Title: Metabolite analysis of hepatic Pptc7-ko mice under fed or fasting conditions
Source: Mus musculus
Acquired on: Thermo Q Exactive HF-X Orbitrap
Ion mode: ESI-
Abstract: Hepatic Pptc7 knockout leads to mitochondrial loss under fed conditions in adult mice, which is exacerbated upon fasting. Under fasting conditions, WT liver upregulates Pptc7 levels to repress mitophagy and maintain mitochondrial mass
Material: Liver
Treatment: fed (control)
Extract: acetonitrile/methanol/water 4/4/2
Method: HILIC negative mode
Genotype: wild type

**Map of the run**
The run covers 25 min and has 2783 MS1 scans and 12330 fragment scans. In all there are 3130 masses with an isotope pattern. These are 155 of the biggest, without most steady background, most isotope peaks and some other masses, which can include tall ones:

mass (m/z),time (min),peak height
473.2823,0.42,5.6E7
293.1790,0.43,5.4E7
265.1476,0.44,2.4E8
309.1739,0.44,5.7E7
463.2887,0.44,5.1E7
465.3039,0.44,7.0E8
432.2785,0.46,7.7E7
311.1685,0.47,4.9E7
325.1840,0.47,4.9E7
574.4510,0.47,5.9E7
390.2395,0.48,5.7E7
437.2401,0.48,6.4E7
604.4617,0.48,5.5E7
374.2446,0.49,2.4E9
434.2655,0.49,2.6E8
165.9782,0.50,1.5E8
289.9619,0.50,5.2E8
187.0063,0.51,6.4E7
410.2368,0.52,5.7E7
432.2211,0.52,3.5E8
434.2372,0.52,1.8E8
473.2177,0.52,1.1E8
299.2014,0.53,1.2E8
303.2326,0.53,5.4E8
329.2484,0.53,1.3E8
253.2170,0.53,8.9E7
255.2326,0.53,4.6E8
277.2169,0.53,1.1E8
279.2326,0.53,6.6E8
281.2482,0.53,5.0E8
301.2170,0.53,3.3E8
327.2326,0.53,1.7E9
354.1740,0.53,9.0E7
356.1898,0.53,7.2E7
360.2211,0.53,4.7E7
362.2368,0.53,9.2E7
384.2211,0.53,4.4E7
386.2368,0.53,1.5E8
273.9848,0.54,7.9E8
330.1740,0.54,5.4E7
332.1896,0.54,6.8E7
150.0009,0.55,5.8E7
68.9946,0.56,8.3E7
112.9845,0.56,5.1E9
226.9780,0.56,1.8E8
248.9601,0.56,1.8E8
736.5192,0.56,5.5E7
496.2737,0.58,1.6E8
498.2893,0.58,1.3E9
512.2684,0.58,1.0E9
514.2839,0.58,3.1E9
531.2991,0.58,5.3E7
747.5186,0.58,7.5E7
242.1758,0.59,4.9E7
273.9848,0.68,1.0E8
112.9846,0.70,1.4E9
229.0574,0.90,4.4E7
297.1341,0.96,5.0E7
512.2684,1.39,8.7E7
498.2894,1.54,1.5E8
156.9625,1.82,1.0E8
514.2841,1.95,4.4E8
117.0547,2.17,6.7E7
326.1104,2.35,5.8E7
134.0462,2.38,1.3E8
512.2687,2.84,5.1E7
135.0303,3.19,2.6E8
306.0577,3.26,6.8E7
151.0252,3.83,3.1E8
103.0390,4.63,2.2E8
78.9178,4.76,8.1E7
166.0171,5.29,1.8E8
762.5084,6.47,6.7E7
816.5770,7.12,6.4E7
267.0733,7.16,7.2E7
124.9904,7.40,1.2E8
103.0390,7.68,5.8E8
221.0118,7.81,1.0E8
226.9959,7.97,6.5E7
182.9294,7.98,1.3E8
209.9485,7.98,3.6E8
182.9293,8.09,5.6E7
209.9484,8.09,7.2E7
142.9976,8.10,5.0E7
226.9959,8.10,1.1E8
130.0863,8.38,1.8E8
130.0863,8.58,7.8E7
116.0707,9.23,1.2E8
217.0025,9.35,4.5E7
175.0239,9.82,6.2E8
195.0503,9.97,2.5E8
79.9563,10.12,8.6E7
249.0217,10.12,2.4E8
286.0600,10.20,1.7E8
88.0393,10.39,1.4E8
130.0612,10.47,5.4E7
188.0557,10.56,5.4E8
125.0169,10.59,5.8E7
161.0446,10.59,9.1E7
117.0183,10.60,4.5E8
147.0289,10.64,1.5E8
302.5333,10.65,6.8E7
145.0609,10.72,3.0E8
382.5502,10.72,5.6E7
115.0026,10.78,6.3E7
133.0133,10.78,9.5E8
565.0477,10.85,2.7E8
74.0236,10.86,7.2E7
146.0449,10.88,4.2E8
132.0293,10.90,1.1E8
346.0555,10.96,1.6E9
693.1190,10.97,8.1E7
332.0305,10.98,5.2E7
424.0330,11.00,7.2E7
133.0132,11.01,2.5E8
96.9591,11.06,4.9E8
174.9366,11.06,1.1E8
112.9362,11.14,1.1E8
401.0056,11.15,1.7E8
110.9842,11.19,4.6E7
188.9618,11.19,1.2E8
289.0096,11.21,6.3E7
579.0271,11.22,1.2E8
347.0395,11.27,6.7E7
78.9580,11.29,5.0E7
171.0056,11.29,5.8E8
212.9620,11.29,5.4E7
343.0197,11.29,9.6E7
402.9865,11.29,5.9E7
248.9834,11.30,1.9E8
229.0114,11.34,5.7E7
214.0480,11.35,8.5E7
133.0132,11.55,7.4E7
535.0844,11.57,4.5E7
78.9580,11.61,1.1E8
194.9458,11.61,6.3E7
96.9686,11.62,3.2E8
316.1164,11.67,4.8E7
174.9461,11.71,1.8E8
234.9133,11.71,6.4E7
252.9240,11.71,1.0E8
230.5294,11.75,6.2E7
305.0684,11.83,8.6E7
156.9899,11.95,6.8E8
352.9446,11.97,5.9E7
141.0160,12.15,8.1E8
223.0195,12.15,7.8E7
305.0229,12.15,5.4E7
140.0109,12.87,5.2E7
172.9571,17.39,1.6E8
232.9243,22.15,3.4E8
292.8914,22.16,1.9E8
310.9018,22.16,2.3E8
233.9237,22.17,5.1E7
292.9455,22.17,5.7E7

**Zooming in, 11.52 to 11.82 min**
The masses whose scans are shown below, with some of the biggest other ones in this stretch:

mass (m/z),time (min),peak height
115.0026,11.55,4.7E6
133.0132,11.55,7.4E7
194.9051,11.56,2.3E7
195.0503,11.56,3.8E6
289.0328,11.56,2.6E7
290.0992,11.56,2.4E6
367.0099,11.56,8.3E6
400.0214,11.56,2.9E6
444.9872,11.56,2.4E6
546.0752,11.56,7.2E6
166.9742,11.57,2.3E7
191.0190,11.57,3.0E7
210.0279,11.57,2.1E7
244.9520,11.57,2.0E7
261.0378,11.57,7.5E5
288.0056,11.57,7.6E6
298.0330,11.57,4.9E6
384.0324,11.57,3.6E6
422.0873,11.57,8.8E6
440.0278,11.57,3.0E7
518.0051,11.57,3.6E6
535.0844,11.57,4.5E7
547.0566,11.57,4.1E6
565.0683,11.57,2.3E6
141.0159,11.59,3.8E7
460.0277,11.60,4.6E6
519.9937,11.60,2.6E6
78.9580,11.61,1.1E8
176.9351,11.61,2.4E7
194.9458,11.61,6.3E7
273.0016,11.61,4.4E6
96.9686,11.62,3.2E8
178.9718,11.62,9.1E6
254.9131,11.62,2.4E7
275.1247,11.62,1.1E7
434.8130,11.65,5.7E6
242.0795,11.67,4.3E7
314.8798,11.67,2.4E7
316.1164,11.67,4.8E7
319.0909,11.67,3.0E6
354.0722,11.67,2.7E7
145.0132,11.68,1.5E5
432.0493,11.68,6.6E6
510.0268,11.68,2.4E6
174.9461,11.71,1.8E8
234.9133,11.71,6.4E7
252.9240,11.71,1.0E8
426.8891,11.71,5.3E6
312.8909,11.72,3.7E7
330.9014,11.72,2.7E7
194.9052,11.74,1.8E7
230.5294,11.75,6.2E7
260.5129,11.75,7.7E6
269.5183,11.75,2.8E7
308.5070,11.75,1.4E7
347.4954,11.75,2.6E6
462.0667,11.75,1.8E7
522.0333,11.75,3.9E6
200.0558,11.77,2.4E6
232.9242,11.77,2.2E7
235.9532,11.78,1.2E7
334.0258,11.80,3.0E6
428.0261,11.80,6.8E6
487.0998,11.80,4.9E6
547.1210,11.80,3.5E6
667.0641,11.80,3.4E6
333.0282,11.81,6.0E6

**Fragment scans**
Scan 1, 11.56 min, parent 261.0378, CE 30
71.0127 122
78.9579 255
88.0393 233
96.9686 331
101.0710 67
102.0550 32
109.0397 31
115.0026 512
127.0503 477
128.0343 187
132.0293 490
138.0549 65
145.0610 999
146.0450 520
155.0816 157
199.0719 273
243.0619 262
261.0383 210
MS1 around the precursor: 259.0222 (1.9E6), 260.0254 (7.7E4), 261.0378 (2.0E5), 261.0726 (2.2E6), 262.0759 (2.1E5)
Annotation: Best ion formula, uncertain: C6H14O9P-. Some main peaks are unassigned, so the spectrum may be mixed. The spectrum may be mixed.

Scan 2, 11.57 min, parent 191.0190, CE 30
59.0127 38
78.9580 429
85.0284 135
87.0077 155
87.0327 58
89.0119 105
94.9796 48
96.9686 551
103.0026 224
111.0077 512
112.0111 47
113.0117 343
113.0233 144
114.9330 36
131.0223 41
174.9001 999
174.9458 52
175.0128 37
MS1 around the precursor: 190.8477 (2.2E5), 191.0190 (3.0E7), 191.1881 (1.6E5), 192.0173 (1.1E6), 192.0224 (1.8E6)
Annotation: Ion formula C6H7O7-; adduct and structure open. Some main peaks are unassigned, so the spectrum may be mixed.

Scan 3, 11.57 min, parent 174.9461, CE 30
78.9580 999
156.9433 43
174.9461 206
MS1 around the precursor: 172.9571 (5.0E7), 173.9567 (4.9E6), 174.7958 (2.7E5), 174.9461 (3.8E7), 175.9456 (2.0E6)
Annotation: Reads as inorganic or metal-containing ion. (p = 0.80)

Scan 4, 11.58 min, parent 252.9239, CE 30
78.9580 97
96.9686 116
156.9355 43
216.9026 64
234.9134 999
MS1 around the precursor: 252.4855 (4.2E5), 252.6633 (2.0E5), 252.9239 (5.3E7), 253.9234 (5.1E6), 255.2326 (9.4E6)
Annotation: Reads as inorganic or metal-containing ion. (p = 0.80)

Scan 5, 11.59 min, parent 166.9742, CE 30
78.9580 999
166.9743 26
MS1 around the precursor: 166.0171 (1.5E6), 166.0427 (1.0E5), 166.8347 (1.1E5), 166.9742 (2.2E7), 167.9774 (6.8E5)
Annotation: Best ion formula, uncertain: C3H4O6P-. Another ion of the same compound would help confirm this. (p = 0.74).
Annotated peaks:
  78.9580 O3P-
  166.9743 precursor

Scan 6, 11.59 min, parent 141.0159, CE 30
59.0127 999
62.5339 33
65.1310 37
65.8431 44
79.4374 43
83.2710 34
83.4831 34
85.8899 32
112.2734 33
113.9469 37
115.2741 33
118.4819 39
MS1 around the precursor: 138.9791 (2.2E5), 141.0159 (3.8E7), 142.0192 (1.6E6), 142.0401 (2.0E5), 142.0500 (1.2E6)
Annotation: Ion formula CH5N2O6-; adduct and structure open. May be an in-source fragment. Some main peaks are unassigned, so the spectrum may be mixed.

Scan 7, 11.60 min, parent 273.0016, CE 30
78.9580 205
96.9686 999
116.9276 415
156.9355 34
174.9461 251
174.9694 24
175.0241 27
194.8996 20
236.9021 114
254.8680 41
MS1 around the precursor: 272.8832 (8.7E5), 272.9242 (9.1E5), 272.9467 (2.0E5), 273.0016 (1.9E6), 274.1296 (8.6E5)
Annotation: Ion formula C6H10O10P-; adduct and structure open. (p = 0.96). Class: Organooxygen compounds.
Annotated peaks:
  78.9580 O3P-
  96.9686 H2O4P-

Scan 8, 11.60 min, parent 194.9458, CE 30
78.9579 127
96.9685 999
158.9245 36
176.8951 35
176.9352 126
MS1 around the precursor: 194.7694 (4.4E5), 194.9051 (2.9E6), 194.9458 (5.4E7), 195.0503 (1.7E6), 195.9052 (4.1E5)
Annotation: Reads as inorganic or metal-containing ion. (p = 0.80)

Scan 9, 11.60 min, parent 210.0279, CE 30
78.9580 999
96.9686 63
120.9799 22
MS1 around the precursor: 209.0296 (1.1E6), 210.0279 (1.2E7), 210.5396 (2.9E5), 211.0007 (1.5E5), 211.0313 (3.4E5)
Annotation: Likely Phosphocreatine, CN(CC(=O)O)C(=N)NP(=O)(O)O (C4H10N3O5P, [M-H]-). (p = 0.75). Class: Carboxylic acids and derivatives.
Structure candidates for C4H10N3O5P [M-H]-, most likely first:
  0.75 Phosphocreatine, CN(CC(=O)O)C(=N)NP(=O)(O)O
  0.25 something else
Annotated peaks:
  78.9580 O3P- metaphosphate
  96.9686 H2O4P- dihydrogen phosphate

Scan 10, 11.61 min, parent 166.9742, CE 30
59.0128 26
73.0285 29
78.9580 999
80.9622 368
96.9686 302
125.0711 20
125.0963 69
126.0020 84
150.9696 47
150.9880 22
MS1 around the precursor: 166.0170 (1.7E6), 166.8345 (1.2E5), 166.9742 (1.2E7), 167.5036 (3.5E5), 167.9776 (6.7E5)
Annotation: Reads as inorganic or metal-containing ion. (p = 0.80)

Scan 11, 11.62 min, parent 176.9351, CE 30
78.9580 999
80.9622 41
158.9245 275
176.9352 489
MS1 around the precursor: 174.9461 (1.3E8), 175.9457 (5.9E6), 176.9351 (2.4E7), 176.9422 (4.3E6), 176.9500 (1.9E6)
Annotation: Precursor loses H2O to 158.9245, H3PO4 to 78.9580.

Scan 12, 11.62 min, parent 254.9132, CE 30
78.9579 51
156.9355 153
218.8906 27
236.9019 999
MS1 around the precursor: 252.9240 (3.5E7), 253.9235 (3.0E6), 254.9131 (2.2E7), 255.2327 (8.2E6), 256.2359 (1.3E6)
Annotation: Reads as inorganic or metal-containing ion. (p = 0.80)

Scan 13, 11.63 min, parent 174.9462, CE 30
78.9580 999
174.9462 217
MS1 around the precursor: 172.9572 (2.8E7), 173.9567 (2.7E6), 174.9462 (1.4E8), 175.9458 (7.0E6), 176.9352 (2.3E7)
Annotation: Reads as inorganic or metal-containing ion. (p = 0.80)

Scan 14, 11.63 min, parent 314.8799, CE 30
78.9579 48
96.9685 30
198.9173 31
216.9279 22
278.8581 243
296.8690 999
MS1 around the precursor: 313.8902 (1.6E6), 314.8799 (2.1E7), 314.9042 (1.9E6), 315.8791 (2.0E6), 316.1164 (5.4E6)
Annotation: Reads as inorganic or metal-containing ion. (p = 0.80)

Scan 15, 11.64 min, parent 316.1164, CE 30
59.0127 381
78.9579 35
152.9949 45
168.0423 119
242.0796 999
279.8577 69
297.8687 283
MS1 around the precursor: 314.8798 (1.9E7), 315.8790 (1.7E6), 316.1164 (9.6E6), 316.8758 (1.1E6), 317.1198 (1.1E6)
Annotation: Best ion formula, uncertain: C10H23NO8P-. This spectrum alone may not be enough to confirm it.

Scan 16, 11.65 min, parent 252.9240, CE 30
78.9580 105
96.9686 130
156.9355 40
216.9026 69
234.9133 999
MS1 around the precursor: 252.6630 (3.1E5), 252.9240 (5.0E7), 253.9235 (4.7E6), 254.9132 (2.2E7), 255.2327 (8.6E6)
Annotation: Reads as inorganic or metal-containing ion. (p = 0.80)

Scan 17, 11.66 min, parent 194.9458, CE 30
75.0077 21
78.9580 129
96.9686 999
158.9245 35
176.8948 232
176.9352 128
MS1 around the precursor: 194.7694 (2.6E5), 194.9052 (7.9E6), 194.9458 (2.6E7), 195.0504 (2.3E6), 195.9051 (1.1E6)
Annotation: Reads as inorganic or metal-containing ion. (p = 0.80)

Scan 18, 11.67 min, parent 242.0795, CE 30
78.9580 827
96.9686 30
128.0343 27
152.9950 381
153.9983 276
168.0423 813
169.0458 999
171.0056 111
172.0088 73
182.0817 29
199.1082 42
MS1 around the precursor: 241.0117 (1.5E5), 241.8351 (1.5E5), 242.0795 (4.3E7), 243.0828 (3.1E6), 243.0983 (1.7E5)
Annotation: Ion formula C7H17NO6P-; adduct and structure open. (p = 1.00).
Annotated peaks:
  78.9580 O3P-
  152.9950 C3H6O5P-
  168.0423 C4H11NO4P-
  171.0056 C3H8O6P-

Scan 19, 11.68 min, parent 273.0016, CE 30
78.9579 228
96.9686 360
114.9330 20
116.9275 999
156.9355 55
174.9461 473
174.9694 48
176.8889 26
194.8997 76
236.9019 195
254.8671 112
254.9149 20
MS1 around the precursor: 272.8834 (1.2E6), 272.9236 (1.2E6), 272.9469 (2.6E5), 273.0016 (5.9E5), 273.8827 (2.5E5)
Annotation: Likely formula C6H11O10P ([M-H]-, ion C6H10O10P-). Some main peaks are unassigned, so the spectrum may be mixed. The spectrum may be mixed.

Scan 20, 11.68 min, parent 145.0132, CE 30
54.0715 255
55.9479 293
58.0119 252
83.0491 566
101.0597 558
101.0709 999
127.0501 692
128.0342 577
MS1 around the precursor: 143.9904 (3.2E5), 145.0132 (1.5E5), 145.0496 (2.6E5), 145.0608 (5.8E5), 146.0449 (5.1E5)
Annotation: Best ion formula, uncertain: C5H5O5-. This scan alone may not settle the call. Some main peaks are unassigned, so the spectrum may be mixed. The spectrum may be mixed.

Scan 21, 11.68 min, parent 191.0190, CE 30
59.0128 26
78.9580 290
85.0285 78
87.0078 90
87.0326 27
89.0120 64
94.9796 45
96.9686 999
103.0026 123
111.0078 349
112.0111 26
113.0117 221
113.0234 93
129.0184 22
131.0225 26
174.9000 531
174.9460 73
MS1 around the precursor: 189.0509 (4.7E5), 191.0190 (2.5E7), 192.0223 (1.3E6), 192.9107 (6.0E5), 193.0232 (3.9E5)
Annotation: Ion formula C6H7O7-; adduct and structure open. Some main peaks are unassigned, so the spectrum may be mixed.

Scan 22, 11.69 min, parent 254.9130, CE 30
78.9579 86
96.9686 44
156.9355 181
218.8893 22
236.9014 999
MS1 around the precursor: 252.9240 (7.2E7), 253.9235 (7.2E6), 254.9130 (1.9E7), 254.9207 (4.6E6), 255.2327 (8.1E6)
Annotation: Reads as inorganic or metal-containing ion. (p = 0.80)

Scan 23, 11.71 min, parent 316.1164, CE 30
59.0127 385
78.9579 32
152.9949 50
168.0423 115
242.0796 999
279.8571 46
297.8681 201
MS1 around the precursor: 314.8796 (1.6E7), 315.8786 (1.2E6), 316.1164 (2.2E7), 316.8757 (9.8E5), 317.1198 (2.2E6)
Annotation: Best ion formula, uncertain: C10H23NO8P-. This spectrum alone may not be enough to confirm it.

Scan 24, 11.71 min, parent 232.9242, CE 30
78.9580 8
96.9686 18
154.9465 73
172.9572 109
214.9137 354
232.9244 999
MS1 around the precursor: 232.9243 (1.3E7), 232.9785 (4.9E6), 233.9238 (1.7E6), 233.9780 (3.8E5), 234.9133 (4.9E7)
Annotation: Reads as inorganic or metal-containing ion. (p = 0.80)

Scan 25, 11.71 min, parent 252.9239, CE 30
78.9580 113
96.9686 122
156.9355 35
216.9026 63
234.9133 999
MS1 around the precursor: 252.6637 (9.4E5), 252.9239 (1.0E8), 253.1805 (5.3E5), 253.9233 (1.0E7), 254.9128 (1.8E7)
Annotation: Reads as inorganic or metal-containing ion. (p = 0.80)

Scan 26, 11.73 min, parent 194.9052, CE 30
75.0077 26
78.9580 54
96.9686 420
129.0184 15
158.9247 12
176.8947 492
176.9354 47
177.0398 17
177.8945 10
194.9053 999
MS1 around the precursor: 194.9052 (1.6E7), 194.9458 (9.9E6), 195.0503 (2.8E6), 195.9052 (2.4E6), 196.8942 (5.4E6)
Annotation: Reads as inorganic or metal-containing ion. (p = 0.80)

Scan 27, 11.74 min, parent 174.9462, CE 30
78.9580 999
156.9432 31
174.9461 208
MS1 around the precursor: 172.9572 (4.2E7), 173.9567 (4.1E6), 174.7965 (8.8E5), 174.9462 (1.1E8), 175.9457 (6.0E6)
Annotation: Reads as inorganic or metal-containing ion. (p = 0.80)

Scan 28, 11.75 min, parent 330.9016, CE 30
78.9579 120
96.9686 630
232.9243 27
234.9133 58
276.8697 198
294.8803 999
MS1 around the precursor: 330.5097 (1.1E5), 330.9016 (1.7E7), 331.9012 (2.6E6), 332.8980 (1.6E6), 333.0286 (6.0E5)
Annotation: Reads as inorganic or metal-containing ion. (p = 0.80)

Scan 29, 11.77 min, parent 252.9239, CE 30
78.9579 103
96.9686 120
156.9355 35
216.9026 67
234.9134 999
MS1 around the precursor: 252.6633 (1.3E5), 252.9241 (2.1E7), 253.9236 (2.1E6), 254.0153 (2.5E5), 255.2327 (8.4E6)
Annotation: Reads as inorganic or metal-containing ion. (p = 0.80)

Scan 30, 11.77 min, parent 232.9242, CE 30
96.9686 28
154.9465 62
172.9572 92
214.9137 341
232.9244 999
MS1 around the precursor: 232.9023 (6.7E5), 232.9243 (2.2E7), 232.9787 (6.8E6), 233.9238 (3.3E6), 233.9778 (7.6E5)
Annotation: Reads as inorganic or metal-containing ion. (p = 0.80)

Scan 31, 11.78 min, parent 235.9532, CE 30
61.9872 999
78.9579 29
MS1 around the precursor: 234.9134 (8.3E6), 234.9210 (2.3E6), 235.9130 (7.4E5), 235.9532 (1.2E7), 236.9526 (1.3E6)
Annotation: Reads as inorganic or metal-containing ion. This scan alone may not settle the call. (p = 0.78)

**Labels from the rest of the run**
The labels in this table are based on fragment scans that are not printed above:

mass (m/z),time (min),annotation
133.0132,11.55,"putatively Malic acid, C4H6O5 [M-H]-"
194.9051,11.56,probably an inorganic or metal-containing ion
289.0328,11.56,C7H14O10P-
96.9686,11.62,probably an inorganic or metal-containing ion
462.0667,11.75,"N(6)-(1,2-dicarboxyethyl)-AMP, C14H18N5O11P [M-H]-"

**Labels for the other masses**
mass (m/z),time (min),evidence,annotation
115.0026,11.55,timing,probably [M-H-H2O]- of the molecule that gives 133.0132 (putatively Malic acid)
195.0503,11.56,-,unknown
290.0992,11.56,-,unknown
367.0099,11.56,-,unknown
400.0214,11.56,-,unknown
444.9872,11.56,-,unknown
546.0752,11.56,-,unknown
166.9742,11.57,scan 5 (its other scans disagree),tentatively C3H4O6P-
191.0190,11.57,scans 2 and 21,probably C6H7O7- (the spectrum may be mixed)
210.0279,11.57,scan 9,"likely Phosphocreatine, C4H10N3O5P [M-H]-"
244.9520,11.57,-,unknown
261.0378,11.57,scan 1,tentatively C6H14O9P- (the spectrum may be mixed)
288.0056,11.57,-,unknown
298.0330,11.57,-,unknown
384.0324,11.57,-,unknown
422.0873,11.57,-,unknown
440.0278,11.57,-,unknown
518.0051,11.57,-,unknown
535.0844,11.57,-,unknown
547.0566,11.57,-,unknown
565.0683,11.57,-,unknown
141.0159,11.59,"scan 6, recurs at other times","probably CH5N2O6- (the spectrum may be mixed) (perhaps background, or a peak's tail)"
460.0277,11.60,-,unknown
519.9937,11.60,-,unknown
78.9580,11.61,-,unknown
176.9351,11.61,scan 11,unknown
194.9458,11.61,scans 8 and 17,probably an inorganic or metal-containing ion
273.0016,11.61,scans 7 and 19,probably C6H11O10P [M-H]- (the spectrum may be mixed)
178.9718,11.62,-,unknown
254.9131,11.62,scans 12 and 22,probably an inorganic or metal-containing ion
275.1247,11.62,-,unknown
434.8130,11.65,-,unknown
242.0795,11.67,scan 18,C7H17NO6P-
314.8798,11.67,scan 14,probably an inorganic or metal-containing ion
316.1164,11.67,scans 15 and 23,tentatively C10H23NO8P-
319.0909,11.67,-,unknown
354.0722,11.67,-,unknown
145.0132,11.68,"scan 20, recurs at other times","tentatively C5H5O5- (the spectrum may be mixed) (perhaps background, or a peak's tail)"
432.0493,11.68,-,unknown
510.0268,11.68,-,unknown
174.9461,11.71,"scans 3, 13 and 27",probably an inorganic or metal-containing ion
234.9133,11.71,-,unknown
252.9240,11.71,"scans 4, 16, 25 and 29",probably an inorganic or metal-containing ion
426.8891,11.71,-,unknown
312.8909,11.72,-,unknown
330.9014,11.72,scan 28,probably an inorganic or metal-containing ion
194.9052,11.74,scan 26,probably an inorganic or metal-containing ion
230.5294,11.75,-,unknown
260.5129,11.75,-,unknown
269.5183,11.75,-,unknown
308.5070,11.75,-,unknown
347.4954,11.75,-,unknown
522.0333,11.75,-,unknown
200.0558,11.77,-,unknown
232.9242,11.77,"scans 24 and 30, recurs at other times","probably an inorganic or metal-containing ion (perhaps background, or a peak's tail)"
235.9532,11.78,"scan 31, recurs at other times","probably an inorganic or metal-containing ion (perhaps background, or a peak's tail)"
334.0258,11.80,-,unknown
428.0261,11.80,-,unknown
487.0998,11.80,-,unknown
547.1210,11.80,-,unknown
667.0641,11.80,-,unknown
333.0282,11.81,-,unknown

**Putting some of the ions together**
- At 11.55 min, 2 masses probably come from one molecule, putatively Malic acid (C4H6O5): 133.0132 [M-H]- and 115.0026 [M-H-H2O]-.